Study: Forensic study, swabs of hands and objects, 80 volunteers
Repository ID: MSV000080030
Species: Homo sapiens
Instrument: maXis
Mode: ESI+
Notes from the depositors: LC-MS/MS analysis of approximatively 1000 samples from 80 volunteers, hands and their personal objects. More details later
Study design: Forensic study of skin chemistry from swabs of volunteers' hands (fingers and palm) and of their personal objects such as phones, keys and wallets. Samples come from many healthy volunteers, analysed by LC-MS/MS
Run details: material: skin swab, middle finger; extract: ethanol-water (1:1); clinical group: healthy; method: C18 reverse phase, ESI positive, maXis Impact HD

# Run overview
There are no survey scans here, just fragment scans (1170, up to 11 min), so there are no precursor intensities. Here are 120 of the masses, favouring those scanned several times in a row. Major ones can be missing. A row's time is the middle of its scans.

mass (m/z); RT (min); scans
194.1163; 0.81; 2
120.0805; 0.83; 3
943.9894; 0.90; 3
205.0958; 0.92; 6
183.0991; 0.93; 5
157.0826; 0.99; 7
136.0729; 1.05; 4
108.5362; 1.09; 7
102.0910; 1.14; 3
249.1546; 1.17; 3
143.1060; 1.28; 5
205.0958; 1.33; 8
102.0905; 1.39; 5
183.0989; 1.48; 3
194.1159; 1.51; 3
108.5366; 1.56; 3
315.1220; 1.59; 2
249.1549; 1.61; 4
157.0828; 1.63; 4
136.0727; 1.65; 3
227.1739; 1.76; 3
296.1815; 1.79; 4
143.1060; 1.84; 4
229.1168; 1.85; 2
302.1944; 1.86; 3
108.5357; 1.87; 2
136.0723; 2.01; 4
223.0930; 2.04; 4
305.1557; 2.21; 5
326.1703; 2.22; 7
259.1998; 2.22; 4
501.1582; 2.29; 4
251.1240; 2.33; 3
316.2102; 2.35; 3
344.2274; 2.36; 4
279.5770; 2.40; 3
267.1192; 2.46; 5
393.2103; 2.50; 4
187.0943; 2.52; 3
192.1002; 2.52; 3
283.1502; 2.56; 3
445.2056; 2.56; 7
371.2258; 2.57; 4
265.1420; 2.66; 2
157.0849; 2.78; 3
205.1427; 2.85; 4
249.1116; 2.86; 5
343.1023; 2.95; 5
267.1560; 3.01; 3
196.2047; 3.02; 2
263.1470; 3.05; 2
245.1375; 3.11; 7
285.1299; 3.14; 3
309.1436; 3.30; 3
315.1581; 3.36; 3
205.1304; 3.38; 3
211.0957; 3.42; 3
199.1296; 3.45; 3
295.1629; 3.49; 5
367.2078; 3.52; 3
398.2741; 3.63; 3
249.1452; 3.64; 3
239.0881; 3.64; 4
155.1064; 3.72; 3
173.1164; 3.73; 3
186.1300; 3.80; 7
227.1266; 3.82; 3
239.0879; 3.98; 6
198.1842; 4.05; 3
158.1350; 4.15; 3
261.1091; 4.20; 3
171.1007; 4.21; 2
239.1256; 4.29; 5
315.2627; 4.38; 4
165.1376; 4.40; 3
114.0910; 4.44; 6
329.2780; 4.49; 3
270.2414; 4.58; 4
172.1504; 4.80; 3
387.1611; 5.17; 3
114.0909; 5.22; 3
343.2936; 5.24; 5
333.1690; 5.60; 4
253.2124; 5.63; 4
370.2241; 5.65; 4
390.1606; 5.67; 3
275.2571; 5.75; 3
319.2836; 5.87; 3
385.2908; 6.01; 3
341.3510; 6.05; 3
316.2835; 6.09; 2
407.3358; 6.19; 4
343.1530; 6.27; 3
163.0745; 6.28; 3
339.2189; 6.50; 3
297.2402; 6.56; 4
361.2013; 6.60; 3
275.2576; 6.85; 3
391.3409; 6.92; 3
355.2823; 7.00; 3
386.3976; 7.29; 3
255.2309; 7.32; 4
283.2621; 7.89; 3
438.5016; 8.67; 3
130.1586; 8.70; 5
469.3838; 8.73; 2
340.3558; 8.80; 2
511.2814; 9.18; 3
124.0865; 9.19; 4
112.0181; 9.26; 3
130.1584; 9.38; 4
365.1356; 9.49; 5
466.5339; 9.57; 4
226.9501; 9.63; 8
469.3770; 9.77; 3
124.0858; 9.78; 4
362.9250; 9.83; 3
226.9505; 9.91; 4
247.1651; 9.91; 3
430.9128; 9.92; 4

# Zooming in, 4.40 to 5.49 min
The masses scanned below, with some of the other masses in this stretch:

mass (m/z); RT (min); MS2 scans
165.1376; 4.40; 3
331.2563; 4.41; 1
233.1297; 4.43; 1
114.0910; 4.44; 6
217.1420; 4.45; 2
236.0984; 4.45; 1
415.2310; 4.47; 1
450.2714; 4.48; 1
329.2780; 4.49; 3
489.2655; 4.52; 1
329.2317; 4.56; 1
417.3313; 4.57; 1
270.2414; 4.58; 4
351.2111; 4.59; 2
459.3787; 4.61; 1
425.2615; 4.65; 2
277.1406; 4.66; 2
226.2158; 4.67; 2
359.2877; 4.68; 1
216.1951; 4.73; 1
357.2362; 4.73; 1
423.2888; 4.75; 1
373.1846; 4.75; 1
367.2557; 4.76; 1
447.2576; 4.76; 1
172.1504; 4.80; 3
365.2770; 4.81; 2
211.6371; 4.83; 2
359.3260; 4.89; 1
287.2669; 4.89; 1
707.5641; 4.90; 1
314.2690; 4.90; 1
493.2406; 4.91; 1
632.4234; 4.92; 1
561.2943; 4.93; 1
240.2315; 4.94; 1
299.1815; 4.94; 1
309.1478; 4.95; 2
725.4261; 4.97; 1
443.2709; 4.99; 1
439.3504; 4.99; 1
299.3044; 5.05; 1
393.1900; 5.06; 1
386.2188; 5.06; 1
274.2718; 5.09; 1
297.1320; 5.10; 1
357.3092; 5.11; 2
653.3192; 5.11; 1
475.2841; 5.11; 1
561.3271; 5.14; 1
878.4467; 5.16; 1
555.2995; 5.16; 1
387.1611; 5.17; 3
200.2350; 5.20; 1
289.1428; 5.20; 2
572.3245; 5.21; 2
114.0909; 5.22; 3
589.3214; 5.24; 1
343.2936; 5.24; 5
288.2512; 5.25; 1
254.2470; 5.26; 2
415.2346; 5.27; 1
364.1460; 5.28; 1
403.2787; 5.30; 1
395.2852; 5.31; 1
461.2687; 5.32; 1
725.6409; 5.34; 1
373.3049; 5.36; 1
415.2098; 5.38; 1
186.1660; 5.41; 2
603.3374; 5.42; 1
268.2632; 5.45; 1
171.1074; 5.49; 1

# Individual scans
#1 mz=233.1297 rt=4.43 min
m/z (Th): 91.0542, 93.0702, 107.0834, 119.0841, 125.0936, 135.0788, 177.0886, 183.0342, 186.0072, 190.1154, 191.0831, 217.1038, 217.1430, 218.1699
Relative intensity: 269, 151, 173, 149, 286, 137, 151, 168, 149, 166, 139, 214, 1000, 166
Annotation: Mass differences fit C3H6 to 191.0831. Fragments with one fitting formula: 93.0702 C7H9+, 91.0542 C7H7+.

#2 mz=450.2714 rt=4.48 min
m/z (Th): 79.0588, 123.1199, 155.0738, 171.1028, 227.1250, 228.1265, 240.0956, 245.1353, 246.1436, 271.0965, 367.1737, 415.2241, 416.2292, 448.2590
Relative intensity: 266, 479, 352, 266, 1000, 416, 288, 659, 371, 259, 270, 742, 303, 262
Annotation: Tentative composition C21H40NO9+. A better scan would help confirm this. Some main peaks are unassigned, so the spectrum may be mixed.

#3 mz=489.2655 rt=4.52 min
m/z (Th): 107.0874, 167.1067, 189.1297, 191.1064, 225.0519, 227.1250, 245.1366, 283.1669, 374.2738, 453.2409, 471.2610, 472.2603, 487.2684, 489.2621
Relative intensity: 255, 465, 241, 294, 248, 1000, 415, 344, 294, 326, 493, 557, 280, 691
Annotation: Unknown.

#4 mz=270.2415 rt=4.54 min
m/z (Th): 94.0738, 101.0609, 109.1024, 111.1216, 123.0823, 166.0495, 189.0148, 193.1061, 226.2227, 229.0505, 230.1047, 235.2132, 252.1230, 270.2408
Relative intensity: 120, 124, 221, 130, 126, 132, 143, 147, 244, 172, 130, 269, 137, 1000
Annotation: Tentative composition C16H32NO2+. Some main peaks are unassigned, so the spectrum may be mixed.

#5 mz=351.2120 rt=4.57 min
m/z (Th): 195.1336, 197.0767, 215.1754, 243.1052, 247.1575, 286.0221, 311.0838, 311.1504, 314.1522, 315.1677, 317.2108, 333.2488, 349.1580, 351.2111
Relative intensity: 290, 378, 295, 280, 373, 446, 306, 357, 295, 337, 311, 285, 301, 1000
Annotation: Tentative composition C18H32NaO5+. Another ion of the same compound would help confirm this. Some main peaks are unassigned, so the spectrum may be mixed.

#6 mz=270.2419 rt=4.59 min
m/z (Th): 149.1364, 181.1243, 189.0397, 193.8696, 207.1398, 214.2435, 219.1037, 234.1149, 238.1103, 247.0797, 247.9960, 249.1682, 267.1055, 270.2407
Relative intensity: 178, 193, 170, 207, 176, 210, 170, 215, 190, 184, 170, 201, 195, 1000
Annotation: Tentative composition C16H32NO2+. Some main peaks are unassigned, so the spectrum may be mixed.

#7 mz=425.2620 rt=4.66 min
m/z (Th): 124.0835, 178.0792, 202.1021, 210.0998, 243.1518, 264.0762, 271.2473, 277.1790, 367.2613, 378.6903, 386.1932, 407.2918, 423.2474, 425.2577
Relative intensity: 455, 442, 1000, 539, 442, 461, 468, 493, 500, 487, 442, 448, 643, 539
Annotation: Tentative composition C20H38N2NaO6+. Another ion of the same compound would help confirm this.

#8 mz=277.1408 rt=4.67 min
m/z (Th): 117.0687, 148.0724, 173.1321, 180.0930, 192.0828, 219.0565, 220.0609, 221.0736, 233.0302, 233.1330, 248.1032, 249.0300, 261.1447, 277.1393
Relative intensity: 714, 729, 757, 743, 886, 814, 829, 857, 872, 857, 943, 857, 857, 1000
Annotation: Tentative composition C14H22NaO4+. Another ion of the same compound would help confirm this. Some main peaks are unassigned, so the spectrum may be mixed.

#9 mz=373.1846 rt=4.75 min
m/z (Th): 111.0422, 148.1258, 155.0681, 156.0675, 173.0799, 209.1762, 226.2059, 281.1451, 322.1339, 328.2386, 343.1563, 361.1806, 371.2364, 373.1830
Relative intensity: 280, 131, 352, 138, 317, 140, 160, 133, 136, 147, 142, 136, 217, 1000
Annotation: Tentative composition C18H29O8+. Some main peaks are unassigned, so the spectrum may be mixed.

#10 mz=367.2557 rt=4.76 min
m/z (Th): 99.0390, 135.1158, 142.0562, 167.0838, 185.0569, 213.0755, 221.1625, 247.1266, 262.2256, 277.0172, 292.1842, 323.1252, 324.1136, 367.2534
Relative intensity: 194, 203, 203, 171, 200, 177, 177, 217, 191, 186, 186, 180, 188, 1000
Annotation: Tentative composition C18H36N2NaO4+. Another ion of the same compound would help confirm this. Some main peaks are unassigned, so the spectrum may be mixed.

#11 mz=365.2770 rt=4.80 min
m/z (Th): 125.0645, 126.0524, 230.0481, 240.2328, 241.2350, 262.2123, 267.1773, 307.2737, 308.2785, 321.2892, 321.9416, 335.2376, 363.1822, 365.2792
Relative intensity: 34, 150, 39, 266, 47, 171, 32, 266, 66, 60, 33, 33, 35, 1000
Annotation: Mass differences fit CO2 to 321.2892. Assigned ions: 307.2737 C19H35N2O+, 240.2328 C15H30NO+. [M+Na]+ of C19H38N2O3; a weak lead is Lauramidopropyl betaine, CCCCCCCCCCCC(=O)NCCC[N+](C)(C)CC(=O)[O-] or something close to it. Class: Carboxylic acids and derivatives.

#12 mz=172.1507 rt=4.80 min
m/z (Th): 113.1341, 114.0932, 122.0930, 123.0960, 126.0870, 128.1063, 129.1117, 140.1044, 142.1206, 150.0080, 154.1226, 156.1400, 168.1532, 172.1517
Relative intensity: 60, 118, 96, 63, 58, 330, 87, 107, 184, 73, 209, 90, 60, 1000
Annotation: Unassigned.

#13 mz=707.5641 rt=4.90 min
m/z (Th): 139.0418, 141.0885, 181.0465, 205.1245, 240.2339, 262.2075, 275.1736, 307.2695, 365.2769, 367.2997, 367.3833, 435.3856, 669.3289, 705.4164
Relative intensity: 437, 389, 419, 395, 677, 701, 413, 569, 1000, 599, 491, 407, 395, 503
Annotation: Tentative composition C38H76N4NaO6+. A better scan would help confirm this.

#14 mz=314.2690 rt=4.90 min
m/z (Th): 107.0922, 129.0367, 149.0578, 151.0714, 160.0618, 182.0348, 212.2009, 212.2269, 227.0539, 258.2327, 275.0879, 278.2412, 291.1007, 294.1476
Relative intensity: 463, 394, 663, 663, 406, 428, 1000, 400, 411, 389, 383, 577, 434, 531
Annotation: Tentative composition C18H36NO3+. Some main peaks are unassigned, so the spectrum may be mixed.

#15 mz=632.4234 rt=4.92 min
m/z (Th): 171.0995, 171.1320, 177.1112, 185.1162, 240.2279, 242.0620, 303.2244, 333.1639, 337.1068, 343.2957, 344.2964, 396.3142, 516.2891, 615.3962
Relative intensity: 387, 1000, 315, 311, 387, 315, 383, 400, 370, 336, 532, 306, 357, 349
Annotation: Mass differences fit NH3 to 615.3962.

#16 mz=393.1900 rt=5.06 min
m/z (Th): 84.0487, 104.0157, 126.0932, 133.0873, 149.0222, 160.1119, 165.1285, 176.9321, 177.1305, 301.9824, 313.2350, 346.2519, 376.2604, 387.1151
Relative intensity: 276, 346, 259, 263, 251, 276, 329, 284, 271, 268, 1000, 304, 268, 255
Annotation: Mass differences fit SO3 to 313.2350. Fragments with one fitting formula: 160.1119 C11H14N+.

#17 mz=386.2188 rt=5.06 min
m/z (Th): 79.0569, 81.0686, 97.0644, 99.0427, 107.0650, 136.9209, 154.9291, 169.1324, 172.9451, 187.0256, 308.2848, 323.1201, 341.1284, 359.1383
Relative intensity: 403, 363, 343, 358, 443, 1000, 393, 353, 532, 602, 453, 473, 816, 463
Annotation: Unknown.

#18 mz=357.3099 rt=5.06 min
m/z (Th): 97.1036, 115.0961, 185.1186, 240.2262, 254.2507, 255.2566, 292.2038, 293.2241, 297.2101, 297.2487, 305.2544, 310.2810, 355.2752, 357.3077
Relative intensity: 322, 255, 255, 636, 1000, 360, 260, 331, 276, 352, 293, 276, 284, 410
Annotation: Tentative composition C20H41N2O3+. A better scan would help confirm this. Some main peaks are unassigned, so the spectrum may be mixed.

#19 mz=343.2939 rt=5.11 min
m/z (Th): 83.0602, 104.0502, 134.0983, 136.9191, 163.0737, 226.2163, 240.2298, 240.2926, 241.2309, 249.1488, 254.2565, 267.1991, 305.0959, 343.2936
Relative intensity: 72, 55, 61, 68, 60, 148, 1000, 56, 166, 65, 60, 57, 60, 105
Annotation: Tentative composition C19H39N2O3+. Class: Carboxylic acids and derivatives.

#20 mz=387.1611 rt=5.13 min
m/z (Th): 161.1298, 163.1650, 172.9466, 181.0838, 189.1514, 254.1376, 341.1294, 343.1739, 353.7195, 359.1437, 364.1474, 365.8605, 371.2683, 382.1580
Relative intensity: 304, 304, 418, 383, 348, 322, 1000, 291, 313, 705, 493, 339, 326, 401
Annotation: Unknown.

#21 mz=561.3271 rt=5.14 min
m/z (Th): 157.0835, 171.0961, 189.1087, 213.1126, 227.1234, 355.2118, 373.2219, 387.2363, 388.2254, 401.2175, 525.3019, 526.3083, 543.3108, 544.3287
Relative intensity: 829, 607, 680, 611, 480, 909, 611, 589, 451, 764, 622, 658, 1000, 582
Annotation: No confident match or formula.

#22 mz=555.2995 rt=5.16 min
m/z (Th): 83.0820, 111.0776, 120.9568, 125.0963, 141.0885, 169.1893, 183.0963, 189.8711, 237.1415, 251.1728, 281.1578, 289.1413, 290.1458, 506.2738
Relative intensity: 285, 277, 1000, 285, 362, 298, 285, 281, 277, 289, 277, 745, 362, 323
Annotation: Fragments with one fitting formula: 125.0963 C8H13O+.

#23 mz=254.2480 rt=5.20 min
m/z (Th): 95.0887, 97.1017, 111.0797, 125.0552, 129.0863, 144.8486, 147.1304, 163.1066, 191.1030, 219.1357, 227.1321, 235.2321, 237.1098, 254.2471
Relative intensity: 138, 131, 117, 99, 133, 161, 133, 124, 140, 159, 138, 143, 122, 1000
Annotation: Fragments with one fitting formula: 97.1017 C7H13+.

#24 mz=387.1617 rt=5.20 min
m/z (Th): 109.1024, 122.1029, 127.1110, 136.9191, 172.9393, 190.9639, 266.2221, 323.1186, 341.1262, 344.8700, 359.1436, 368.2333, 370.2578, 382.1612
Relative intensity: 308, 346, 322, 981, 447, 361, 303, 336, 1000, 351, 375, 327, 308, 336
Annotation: No annotation.

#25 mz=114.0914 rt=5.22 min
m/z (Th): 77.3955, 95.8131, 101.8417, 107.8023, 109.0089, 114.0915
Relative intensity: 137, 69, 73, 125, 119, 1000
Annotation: Composition C6H12NO+; not identified further. A better scan would help confirm this.

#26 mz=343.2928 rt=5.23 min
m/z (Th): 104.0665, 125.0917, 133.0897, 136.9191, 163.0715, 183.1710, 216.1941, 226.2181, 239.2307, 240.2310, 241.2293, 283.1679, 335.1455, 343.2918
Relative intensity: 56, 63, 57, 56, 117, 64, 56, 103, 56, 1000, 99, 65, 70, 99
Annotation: Composition C19H39N2O3+; not identified further. A better scan would help confirm this.

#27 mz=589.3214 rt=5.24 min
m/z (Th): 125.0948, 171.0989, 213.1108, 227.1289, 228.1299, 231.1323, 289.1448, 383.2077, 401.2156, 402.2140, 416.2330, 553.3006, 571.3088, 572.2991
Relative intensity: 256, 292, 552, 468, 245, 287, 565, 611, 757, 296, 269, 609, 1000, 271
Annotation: Mass differences fit H2O to 571.3088, 2 H2O to 553.3006. Composition C29H49O12+; not identified further. A better scan would help confirm this.

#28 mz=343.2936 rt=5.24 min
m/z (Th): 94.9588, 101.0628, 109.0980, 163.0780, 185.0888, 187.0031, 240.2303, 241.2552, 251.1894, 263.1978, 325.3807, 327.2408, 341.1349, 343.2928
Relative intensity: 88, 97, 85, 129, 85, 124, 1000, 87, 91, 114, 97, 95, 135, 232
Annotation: Tentative composition C19H39N2O3+. Class: Carboxylic acids and derivatives.

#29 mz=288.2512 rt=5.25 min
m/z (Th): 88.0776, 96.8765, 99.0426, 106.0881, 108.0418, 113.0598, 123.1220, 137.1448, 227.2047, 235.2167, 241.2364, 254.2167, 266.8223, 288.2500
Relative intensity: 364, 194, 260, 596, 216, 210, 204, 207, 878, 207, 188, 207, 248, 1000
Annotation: Not annotated.

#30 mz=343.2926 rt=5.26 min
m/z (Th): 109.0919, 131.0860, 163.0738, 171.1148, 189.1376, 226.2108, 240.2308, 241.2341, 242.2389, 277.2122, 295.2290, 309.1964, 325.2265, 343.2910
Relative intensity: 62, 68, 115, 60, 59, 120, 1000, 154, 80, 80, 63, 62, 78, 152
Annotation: Assigned ions: 240.2308 C15H30NO+, 163.0738 C10H11O2+. Tentative composition C19H39N2O3+.

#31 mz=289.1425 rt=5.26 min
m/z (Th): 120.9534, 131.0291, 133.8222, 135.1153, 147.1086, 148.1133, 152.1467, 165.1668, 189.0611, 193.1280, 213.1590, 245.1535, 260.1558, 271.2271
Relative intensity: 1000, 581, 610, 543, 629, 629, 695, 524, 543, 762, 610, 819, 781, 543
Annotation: Mass differences fit CO2 to 245.1535. Tentative composition C17H21O4+. Some main peaks are unassigned, so the spectrum may be mixed.

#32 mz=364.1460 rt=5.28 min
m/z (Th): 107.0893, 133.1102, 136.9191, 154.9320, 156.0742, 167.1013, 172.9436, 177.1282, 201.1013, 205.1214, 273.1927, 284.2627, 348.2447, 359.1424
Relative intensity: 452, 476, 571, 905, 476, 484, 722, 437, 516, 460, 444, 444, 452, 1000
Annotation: Unassigned.

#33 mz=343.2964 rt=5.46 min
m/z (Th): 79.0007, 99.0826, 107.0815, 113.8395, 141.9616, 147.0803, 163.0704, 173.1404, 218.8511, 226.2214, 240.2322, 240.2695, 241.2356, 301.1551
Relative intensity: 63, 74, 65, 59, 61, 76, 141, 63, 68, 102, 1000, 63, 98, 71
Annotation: Tentative composition C19H39N2O3+. A better scan would help confirm this.

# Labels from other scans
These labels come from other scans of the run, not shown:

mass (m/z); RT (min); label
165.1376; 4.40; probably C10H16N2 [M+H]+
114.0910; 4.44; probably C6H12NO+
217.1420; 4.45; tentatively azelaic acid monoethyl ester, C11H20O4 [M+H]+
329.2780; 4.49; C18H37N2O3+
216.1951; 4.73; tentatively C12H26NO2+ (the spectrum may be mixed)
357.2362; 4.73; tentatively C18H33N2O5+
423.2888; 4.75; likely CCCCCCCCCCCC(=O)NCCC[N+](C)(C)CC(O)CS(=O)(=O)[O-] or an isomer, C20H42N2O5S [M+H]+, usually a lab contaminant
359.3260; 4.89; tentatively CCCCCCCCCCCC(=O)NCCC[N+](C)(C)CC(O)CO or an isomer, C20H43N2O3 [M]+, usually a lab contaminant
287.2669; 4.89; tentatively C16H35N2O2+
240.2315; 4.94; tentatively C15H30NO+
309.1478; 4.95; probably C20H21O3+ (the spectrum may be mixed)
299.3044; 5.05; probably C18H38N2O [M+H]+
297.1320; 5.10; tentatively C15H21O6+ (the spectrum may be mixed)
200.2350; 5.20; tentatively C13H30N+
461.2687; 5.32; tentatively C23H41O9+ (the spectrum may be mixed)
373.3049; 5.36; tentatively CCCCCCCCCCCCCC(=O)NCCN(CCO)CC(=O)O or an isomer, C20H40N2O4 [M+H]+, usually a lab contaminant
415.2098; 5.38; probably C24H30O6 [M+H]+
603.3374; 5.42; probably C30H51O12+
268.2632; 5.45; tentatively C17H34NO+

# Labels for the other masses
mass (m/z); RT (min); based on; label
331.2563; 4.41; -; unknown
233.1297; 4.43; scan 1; unknown
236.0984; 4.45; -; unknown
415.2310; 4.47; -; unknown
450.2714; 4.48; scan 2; tentatively C21H40NO9+ (the spectrum may be mixed)
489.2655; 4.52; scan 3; unknown
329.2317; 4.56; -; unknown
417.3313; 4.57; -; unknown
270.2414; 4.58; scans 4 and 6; tentatively C16H32NO2+ (the spectrum may be mixed)
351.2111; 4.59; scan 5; tentatively C18H32NaO5+ (the spectrum may be mixed)
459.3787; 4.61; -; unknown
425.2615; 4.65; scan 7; tentatively C20H38N2NaO6+
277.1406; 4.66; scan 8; tentatively C14H22NaO4+ (the spectrum may be mixed)
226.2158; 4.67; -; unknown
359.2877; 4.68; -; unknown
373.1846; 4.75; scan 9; tentatively C18H29O8+ (the spectrum may be mixed)
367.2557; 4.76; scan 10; tentatively C18H36N2NaO4+ (the spectrum may be mixed)
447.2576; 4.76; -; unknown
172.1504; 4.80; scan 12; unknown
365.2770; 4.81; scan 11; tentatively Lauramidopropyl betaine or an isomer, C19H38N2O3 [M+Na]+, usually a lab contaminant
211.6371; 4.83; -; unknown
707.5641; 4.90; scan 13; tentatively C38H76N4NaO6+
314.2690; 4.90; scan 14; tentatively C18H36NO3+ (the spectrum may be mixed)
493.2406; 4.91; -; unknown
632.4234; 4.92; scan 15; unknown
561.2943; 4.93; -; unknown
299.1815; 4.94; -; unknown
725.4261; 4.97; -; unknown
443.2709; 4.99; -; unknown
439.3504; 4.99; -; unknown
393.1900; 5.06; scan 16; unknown
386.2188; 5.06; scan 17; unknown
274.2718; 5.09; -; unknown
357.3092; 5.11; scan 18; tentatively C20H41N2O3+ (the spectrum may be mixed)
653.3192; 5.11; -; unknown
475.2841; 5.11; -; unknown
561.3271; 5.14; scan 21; unknown
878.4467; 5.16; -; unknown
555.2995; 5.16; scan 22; unknown
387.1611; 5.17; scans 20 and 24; unknown
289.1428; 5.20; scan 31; tentatively C17H21O4+ (the spectrum may be mixed)
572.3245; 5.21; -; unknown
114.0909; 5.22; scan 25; probably C6H12NO+
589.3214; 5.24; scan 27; probably C29H49O12+
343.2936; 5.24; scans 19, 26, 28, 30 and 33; tentatively C19H39N2O3+
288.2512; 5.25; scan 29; unknown
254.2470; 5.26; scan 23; unknown
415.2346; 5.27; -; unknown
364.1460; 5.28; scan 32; unknown
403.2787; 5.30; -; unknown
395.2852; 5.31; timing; probably [M+Na]+ of the molecule that gives 373.3049 (tentatively CCCCCCCCCCCCCC(=O)NCCN(CCO)CC(=O)O or an isomer), usually a lab contaminant
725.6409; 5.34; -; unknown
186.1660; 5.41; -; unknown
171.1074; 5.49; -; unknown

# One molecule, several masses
- At 5.36 min, 2 masses probably come from one molecule, tentatively CCCCCCCCCCCCCC(=O)NCCN(CCO)CC(=O)O or an isomer (C20H40N2O4), usually a lab contaminant: 373.3049 [M+H]+ and 395.2852 [M+Na]+.